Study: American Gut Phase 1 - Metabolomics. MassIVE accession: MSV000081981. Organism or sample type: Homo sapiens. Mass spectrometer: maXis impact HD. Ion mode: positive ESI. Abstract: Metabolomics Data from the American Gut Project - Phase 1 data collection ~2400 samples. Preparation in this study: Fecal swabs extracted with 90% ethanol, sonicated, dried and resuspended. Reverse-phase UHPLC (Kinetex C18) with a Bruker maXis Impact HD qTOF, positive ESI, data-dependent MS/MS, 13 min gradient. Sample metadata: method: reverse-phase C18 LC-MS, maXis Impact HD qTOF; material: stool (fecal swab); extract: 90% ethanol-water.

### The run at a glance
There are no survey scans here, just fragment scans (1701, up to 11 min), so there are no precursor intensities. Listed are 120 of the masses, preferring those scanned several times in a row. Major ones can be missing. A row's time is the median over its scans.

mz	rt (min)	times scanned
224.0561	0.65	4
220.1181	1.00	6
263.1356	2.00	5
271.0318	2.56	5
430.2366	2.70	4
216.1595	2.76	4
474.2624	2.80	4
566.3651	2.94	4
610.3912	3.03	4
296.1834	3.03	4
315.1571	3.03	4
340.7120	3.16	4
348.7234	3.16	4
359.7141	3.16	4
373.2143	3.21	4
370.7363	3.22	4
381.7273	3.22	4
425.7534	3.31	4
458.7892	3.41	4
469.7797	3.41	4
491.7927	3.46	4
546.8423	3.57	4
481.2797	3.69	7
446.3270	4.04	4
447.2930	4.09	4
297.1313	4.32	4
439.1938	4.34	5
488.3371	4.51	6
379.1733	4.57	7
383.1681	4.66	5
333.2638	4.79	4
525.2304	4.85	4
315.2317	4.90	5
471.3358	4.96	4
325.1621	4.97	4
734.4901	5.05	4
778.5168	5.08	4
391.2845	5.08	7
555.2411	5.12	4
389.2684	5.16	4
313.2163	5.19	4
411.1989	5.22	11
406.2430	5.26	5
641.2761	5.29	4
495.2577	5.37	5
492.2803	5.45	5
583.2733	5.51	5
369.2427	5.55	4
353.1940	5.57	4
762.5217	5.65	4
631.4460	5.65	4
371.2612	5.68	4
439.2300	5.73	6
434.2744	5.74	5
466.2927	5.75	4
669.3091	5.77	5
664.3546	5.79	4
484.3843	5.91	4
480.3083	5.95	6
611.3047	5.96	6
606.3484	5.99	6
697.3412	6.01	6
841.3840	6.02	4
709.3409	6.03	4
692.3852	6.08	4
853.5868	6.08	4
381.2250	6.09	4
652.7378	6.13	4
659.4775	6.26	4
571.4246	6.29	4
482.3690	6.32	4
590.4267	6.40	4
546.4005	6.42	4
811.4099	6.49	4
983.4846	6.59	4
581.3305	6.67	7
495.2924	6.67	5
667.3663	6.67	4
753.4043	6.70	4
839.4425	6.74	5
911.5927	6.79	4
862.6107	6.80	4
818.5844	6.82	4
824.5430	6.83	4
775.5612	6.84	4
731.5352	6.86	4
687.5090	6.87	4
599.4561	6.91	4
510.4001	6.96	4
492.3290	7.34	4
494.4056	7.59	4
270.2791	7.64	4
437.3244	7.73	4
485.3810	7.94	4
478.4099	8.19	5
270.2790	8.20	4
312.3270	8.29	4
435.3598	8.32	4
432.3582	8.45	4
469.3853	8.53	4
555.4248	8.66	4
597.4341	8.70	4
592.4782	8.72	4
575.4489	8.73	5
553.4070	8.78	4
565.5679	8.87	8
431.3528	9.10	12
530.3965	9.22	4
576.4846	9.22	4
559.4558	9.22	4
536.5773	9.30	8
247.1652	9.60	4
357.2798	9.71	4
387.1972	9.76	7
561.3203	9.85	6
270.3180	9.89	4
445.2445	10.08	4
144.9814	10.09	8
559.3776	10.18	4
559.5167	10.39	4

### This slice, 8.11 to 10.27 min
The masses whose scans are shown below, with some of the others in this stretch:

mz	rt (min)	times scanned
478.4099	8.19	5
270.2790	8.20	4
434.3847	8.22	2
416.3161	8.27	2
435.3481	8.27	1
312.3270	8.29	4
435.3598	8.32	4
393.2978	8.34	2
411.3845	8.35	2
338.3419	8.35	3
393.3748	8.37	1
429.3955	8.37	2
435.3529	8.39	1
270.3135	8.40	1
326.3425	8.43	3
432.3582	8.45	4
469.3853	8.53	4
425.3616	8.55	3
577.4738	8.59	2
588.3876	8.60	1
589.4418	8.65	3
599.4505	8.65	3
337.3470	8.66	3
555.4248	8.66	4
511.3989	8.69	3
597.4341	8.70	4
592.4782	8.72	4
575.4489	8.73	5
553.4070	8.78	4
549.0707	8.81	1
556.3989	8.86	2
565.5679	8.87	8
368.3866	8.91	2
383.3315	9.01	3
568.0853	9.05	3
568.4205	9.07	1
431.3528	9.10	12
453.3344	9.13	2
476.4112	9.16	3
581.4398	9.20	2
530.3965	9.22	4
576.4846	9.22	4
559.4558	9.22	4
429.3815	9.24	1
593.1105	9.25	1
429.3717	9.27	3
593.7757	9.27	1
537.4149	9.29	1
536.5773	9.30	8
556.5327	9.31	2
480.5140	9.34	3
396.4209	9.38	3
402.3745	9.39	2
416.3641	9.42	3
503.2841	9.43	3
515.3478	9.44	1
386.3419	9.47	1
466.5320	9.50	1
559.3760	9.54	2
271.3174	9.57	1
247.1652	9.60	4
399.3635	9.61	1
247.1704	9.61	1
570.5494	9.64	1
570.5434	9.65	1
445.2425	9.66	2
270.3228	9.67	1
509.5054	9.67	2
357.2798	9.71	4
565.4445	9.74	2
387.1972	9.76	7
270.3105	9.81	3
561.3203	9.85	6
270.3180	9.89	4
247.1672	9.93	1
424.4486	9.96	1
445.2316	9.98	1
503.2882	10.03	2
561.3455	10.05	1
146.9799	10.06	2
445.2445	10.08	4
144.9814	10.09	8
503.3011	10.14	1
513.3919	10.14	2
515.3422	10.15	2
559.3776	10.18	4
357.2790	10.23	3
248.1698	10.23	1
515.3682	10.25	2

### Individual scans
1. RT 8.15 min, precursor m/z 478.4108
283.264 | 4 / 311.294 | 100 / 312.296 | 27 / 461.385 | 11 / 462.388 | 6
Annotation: Composition C26H56NO6+; not identified further. Some main peaks are unassigned, so the spectrum may be mixed.

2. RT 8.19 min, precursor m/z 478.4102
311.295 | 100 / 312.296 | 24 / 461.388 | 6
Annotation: Composition C26H56NO6+; not identified further. Some main peaks are unassigned, so the spectrum may be mixed.

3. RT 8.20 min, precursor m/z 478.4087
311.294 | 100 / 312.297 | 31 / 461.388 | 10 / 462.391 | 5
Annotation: Composition C26H56NO6+; not identified further. Some main peaks are unassigned, so the spectrum may be mixed.

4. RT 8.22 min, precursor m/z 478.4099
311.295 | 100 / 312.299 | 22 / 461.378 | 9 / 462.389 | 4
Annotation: Composition C26H56NO6+; not identified further. Some main peaks are unassigned, so the spectrum may be mixed.

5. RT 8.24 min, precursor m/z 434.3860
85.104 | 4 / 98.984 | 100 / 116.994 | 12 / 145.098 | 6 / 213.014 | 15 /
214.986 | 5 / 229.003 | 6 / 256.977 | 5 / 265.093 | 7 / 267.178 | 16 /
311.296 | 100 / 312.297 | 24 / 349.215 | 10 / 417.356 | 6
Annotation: Composition C24H52NO5+; not identified further. Some main peaks are unassigned, so the spectrum may be mixed.

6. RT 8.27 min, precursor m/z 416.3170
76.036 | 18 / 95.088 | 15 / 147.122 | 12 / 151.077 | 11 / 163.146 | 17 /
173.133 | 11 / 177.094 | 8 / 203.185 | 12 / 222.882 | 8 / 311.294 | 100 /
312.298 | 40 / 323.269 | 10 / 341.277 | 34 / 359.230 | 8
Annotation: Best ion formula, uncertain: C26H42NO3+.

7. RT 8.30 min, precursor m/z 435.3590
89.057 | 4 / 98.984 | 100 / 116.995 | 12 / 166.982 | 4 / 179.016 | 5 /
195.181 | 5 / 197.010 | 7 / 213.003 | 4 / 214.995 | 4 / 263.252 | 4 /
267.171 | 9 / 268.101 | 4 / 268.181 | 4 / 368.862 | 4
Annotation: [M+H]+ of C24H51O4P; a weak lead is Tris(2-ethylhexyl)phosphate, CCCCC(CC)COP(=O)(OCC(CC)CCCC)OCC(CC)CCCC or something close to it. This scan alone may not settle the call. Estimated probability 0.51.
Fragment ions: 267.171: C12H28O4P+ | 98.984: H4O4P+
Chance of each structure for C24H51O4P [M+H]+: Tris(2-ethylhexyl)phosphate, CCCCC(CC)COP(=O)(OCC(CC)CCCC)OCC(CC)CCCC: 0.27 | didodecyl hydrogen phosphate, CCCCCCCCCCCCOP(=O)(O)OCCCCCCCCCCCC: 0.07 | trioctyl phosphate, CCCCCCCCOP(=O)(OCCCCCCCC)OCCCCCCCC: 0.04 | other: 0.62

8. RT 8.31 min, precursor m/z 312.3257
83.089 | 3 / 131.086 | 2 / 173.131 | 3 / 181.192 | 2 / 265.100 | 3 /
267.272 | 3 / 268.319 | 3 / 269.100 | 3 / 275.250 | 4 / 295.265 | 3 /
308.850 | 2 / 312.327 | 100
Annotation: Best ion formula, uncertain: C20H42NO+. This scan alone may not settle the call.

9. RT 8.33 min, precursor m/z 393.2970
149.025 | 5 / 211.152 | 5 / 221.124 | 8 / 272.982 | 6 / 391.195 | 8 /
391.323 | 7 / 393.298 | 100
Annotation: Best ion formula, uncertain: C24H41O4+. This scan alone may not settle the call.

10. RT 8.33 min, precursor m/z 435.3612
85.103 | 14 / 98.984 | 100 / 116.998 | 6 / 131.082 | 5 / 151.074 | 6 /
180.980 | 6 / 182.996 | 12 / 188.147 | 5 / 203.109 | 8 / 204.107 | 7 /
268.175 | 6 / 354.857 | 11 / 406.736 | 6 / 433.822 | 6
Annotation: Best ion formula, uncertain: C24H52O4P+. Estimated probability 0.78. Likely class: Organic phosphoric acids and derivatives.
Fragment ions: 98.984: H4O4P+
Chance of each structure for C24H51O4P [M+H]+: Tris(2-ethylhexyl)phosphate, CCCCC(CC)COP(=O)(OCC(CC)CCCC)OCC(CC)CCCC: 0.28 | didodecyl hydrogen phosphate, CCCCCCCCCCCCOP(=O)(O)OCCCCCCCCCCCC: 0.08 | trioctyl phosphate, CCCCCCCCOP(=O)(OCCCCCCCC)OCCCCCCCC: 0.03 | other: 0.61

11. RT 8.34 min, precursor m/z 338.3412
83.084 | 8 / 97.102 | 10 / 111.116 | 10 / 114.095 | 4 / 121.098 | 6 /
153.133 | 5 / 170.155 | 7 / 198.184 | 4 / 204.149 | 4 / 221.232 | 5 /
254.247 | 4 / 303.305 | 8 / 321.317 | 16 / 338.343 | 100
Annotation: Composition C22H44NO+; not identified further.

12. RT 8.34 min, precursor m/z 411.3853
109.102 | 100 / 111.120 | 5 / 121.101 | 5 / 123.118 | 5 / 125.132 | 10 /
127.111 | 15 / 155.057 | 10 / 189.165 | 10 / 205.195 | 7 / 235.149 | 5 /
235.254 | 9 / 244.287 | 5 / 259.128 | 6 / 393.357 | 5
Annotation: Composition C26H51O3+; not identified further. This scan alone may not settle the call. Estimated probability 0.93.
Fragment ions: 205.195: C15H25+ | 127.111: C8H15O+ | 125.132: C9H17+ | 121.101: C9H13+ | 109.102: C8H13+
Chance of each structure for C26H50O3 [M+H]+: 4-(oxolan-2-yl)butan-2-yl octadecanoate, CCCCCCCCCCCCCCCCCC(=O)OC(C)CCC1CCCO1: 0.10 | octyl (Z,12R)-12-hydroxyoctadec-9-enoate, CCCCCCCCOC(=O)CCCCCCCC=CCC(O)CCCCCC: 0.03 | other: 0.87

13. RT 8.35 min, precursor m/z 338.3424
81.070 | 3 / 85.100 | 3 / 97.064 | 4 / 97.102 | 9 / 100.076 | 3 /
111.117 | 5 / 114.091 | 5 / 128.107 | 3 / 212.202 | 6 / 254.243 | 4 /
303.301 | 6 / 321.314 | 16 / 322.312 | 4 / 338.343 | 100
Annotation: Likely the lipid FA 22:1 amide (C22H43NO, [M+H]+).

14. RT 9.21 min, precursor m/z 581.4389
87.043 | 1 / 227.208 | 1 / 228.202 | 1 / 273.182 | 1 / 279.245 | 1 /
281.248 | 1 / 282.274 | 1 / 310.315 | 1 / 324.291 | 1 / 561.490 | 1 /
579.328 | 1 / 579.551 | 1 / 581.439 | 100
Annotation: Best ion formula, uncertain: C32H62NaO7+. Another ion of the same compound would help confirm this.

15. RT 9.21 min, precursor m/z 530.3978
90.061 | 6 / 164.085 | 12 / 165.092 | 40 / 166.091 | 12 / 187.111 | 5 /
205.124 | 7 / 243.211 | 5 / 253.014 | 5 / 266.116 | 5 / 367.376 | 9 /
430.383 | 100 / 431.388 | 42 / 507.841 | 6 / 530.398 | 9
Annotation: Best ion formula, uncertain: C34H53NNaO2+. Another ion of the same compound would help confirm this.

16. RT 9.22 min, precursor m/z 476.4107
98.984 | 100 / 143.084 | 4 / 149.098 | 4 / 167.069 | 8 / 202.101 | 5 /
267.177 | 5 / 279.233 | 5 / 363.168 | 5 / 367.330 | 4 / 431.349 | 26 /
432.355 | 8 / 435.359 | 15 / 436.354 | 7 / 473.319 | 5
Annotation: Best ion formula, uncertain: C30H54NO3+. This scan alone may not settle the call. Some main peaks are unassigned, so the spectrum may be mixed.

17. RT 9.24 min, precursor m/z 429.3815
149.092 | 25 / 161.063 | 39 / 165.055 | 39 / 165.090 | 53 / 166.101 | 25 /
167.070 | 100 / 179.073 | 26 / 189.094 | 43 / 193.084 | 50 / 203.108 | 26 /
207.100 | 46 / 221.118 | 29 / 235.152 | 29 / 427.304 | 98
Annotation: No formula scored well. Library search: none.

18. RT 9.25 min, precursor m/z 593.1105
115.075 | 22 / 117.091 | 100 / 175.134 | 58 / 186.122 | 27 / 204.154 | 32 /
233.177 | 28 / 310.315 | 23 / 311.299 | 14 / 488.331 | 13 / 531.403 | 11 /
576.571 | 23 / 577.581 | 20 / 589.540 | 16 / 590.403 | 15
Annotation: By mass alone: 117.091 C6H13O2+. No formula scored well. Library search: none.

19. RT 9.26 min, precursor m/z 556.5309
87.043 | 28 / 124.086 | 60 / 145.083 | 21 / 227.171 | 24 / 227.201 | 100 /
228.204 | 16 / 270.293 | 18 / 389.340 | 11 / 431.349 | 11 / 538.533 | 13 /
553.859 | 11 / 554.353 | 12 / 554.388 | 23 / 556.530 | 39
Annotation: Best ion formula, uncertain: C34H70NO4+.

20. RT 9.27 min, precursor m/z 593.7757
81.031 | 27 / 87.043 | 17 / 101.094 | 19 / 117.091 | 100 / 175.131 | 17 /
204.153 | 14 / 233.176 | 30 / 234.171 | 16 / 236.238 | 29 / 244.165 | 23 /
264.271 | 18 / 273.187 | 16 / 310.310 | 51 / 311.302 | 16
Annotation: By mass alone: 87.043 C4H7O2+. No formula scored well. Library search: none.

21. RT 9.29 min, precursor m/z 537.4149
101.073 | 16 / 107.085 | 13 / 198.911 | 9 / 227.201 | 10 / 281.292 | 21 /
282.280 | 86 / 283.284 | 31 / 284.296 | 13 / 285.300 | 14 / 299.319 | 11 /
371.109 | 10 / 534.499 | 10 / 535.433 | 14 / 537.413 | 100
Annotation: Best ion formula, uncertain: C30H58NaO6+. Another ion of the same compound would help confirm this.

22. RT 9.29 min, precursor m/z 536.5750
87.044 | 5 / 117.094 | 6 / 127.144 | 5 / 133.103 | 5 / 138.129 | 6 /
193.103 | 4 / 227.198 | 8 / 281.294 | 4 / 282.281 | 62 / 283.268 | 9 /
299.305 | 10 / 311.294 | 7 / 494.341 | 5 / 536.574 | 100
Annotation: Best ion formula, uncertain: C36H74NO+. This scan alone may not settle the call.

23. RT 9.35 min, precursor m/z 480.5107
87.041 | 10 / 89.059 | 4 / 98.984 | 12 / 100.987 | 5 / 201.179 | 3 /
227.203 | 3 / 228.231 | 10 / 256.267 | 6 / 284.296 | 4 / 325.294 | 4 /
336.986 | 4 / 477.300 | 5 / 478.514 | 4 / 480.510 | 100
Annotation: Best ion formula, uncertain: C32H66NO+. This scan alone may not settle the call.

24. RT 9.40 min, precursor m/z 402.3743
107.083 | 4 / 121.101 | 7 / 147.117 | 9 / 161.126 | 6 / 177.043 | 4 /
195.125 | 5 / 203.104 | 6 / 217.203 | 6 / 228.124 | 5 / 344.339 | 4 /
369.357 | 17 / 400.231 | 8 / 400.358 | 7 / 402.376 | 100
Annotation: By mass alone: 147.117 C11H15+, 121.101 C9H13+. No formula scored well. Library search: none.

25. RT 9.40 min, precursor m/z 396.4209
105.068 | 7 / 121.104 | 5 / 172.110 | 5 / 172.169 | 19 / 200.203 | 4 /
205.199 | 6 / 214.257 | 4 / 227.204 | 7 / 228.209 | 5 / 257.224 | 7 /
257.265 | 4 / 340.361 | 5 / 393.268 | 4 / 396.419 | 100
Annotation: Best ion formula, uncertain: C26H54NO+. This scan alone may not settle the call.

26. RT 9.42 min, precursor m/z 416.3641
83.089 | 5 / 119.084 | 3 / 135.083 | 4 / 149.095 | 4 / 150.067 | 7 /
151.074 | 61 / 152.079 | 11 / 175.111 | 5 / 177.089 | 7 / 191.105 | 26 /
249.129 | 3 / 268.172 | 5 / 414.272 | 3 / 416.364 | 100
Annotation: Candidate ion formulas, none certain: C26H46N3O+, score 0.11. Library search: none.

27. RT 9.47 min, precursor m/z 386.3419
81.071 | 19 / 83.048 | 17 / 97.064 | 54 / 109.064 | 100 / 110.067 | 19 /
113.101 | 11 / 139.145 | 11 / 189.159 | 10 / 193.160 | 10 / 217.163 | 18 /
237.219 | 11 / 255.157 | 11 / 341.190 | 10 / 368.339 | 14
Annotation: Candidate ion formulas, none certain: C26H44NO+, score 0.54. Top candidate: [M+H]+ of C26H43NO. Assuming C26H44NO+: fragment formulas: 109.064 C7H9O+, 97.064 C6H9O+, 83.048 C5H7O+. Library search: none.

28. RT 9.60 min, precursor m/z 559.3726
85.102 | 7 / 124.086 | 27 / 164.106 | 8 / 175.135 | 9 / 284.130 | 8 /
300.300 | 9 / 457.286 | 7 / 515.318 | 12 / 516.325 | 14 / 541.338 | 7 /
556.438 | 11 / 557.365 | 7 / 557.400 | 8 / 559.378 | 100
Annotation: By mass alone: 124.086 C6H10N3+, 85.102 C6H13+. No formula scored well. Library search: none.

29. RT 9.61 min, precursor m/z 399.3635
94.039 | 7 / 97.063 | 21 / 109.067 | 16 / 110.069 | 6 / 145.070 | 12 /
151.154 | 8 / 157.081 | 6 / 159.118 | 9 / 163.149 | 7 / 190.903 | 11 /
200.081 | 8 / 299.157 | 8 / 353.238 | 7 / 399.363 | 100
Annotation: Composition C28H47O+; not identified further. This scan alone may not settle the call.

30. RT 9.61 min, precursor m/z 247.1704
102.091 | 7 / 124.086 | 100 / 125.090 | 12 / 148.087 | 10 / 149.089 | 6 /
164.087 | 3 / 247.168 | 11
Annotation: Best ion formula, uncertain: C16H23O2+. This scan alone may not settle the call. Some main peaks are unassigned, so the spectrum may be mixed.

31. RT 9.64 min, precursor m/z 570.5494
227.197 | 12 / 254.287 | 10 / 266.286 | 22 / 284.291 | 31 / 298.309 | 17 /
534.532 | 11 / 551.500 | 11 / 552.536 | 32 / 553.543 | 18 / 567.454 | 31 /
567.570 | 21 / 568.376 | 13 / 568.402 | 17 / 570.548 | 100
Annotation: Composition C35H72NO4+; not identified further. This scan alone may not settle the call.

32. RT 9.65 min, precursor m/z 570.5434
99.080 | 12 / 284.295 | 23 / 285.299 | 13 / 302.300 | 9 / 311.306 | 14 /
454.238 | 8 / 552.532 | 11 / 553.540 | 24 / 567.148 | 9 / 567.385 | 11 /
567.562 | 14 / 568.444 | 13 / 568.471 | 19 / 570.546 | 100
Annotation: Composition C35H72NO4+; not identified further. This scan alone may not settle the call.

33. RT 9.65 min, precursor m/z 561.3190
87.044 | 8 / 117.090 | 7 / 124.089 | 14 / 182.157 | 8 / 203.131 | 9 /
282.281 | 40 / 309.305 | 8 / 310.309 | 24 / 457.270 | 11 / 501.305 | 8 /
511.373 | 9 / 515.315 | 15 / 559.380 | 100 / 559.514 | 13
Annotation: Neutral losses: CH2O2 to 515.315. By mass alone: 87.044 C4H7O2+. No formula scored well. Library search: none.

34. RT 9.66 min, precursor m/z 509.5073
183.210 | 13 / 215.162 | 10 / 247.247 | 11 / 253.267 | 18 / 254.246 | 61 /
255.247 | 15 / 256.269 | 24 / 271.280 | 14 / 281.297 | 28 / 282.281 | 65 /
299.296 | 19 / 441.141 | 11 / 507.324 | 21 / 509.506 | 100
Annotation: Best ion formula, uncertain: C32H65N2O2+. This scan alone may not settle the call.

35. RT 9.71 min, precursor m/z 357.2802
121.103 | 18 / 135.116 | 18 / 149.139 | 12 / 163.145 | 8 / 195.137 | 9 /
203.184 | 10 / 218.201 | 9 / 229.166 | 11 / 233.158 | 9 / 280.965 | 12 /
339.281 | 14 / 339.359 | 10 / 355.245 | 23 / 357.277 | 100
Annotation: Composition C24H37O2+; not identified further. This scan alone may not settle the call.

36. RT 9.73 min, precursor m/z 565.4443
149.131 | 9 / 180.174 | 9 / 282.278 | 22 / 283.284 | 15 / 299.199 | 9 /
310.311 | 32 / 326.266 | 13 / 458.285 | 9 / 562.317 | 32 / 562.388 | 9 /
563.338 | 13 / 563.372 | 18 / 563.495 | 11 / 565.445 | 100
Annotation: Best ion formula, uncertain: C32H62NaO6+. Another ion of the same compound would help confirm this. Some main peaks are unassigned, so the spectrum may be mixed.

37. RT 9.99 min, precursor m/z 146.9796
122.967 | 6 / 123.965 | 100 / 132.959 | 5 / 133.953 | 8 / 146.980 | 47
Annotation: Likely inorganic or metal-containing ion. Estimated probability 0.80.

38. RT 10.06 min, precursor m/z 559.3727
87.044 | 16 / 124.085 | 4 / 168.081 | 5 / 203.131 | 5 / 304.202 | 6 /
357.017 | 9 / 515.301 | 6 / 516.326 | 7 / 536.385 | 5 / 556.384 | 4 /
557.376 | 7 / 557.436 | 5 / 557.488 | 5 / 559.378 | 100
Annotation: By mass alone: 87.044 C4H7O2+. No formula scored well. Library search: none.

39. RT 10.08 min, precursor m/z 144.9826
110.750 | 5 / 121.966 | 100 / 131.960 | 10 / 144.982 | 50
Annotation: Best ion formula, uncertain: C5H2N2NaS+. This scan alone may not settle the call. Some main peaks are unassigned, so the spectrum may be mixed.

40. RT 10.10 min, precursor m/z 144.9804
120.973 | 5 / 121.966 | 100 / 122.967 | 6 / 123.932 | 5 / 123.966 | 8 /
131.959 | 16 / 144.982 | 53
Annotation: Likely inorganic or metal-containing ion. Estimated probability 0.80.

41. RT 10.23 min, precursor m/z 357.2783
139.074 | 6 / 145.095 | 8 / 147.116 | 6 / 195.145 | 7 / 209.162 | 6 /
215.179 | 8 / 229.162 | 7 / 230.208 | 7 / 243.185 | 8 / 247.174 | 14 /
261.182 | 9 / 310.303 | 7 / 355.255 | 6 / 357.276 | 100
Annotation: Composition C24H37O2+; not identified further. This scan alone may not settle the call.

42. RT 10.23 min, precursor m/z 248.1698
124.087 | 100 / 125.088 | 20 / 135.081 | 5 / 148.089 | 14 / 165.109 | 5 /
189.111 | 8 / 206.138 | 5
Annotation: Best ion formula, uncertain: C12H19N6+. The selected precursor is its M+1 isotope peak. Estimated probability 0.51.

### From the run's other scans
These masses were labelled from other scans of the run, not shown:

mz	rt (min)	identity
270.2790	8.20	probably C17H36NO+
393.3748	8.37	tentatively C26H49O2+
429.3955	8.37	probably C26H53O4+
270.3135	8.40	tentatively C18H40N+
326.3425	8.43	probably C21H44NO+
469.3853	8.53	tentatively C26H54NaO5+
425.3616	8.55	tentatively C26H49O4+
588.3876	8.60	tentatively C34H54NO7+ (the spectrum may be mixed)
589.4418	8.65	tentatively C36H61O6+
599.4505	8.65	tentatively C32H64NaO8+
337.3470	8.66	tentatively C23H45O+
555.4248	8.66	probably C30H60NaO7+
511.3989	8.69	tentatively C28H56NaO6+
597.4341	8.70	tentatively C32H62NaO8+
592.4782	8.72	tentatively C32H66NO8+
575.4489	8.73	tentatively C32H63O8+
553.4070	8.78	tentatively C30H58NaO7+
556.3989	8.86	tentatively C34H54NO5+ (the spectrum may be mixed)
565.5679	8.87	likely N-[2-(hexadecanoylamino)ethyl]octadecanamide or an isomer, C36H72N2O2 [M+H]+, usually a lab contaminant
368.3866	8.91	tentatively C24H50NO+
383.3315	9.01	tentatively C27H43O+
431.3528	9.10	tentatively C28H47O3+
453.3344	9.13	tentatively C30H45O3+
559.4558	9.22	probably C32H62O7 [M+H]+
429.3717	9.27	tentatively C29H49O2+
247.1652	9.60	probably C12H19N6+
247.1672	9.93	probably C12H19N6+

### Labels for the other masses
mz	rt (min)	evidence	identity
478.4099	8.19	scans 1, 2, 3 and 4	probably C26H56NO6+ (the spectrum may be mixed)
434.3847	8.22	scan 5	probably C24H52NO5+ (the spectrum may be mixed)
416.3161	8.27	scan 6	tentatively C26H42NO3+
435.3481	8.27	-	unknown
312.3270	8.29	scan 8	tentatively C20H42NO+
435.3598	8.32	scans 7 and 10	tentatively Tris(2-ethylhexyl)phosphate or an isomer, C24H51O4P [M+H]+, usually a lab contaminant
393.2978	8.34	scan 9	tentatively C24H41O4+
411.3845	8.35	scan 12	probably C26H51O3+
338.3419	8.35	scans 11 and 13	likely FA 22:1 amide, C22H43NO [M+H]+, usually a lab contaminant
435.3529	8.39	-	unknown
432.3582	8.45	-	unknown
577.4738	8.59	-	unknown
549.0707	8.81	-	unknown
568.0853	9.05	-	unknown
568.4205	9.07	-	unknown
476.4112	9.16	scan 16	tentatively C30H54NO3+ (the spectrum may be mixed)
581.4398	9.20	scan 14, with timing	probably [M+Na]+ of the molecule that gives 559.4558 (C32H62O7)
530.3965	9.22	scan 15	tentatively C34H53NNaO2+
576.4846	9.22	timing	probably [M+NH4]+ of the molecule that gives 559.4558 (C32H62O7)
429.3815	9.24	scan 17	unknown
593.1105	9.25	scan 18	unknown
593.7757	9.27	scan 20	unknown
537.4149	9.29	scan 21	tentatively C30H58NaO6+
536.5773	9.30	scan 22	tentatively C36H74NO+
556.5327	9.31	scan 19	tentatively C34H70NO4+
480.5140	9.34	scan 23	tentatively C32H66NO+
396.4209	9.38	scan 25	tentatively C26H54NO+
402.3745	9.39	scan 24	unknown
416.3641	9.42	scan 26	unknown
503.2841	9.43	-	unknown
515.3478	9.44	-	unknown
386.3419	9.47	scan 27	unknown
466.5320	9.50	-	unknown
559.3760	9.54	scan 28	unknown
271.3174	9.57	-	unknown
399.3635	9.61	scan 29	probably C28H47O+
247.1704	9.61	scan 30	tentatively C16H23O2+ (the spectrum may be mixed)
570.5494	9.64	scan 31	probably C35H72NO4+
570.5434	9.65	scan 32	probably C35H72NO4+
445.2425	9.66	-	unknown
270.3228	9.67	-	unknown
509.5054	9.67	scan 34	tentatively C32H65N2O2+
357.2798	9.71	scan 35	probably C24H37O2+
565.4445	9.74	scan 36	tentatively C32H62NaO6+ (the spectrum may be mixed)
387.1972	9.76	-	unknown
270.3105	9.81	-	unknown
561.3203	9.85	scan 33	unknown
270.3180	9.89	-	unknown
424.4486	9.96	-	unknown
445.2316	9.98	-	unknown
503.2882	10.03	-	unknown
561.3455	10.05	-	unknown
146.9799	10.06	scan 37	probably an inorganic or metal-containing ion
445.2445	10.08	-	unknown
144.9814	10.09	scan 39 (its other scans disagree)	tentatively C5H2N2NaS+ (the spectrum may be mixed)
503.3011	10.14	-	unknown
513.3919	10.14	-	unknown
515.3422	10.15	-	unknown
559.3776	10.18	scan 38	unknown
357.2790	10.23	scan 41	probably C24H37O2+
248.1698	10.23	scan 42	perhaps an isotope peak of C12H19N6+
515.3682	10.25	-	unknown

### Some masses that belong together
- At 9.22 min, 3 masses probably come from one molecule, C32H62O7: 559.4558 [M+H]+, 581.4398 [M+Na]+ and 576.4846 [M+NH4]+.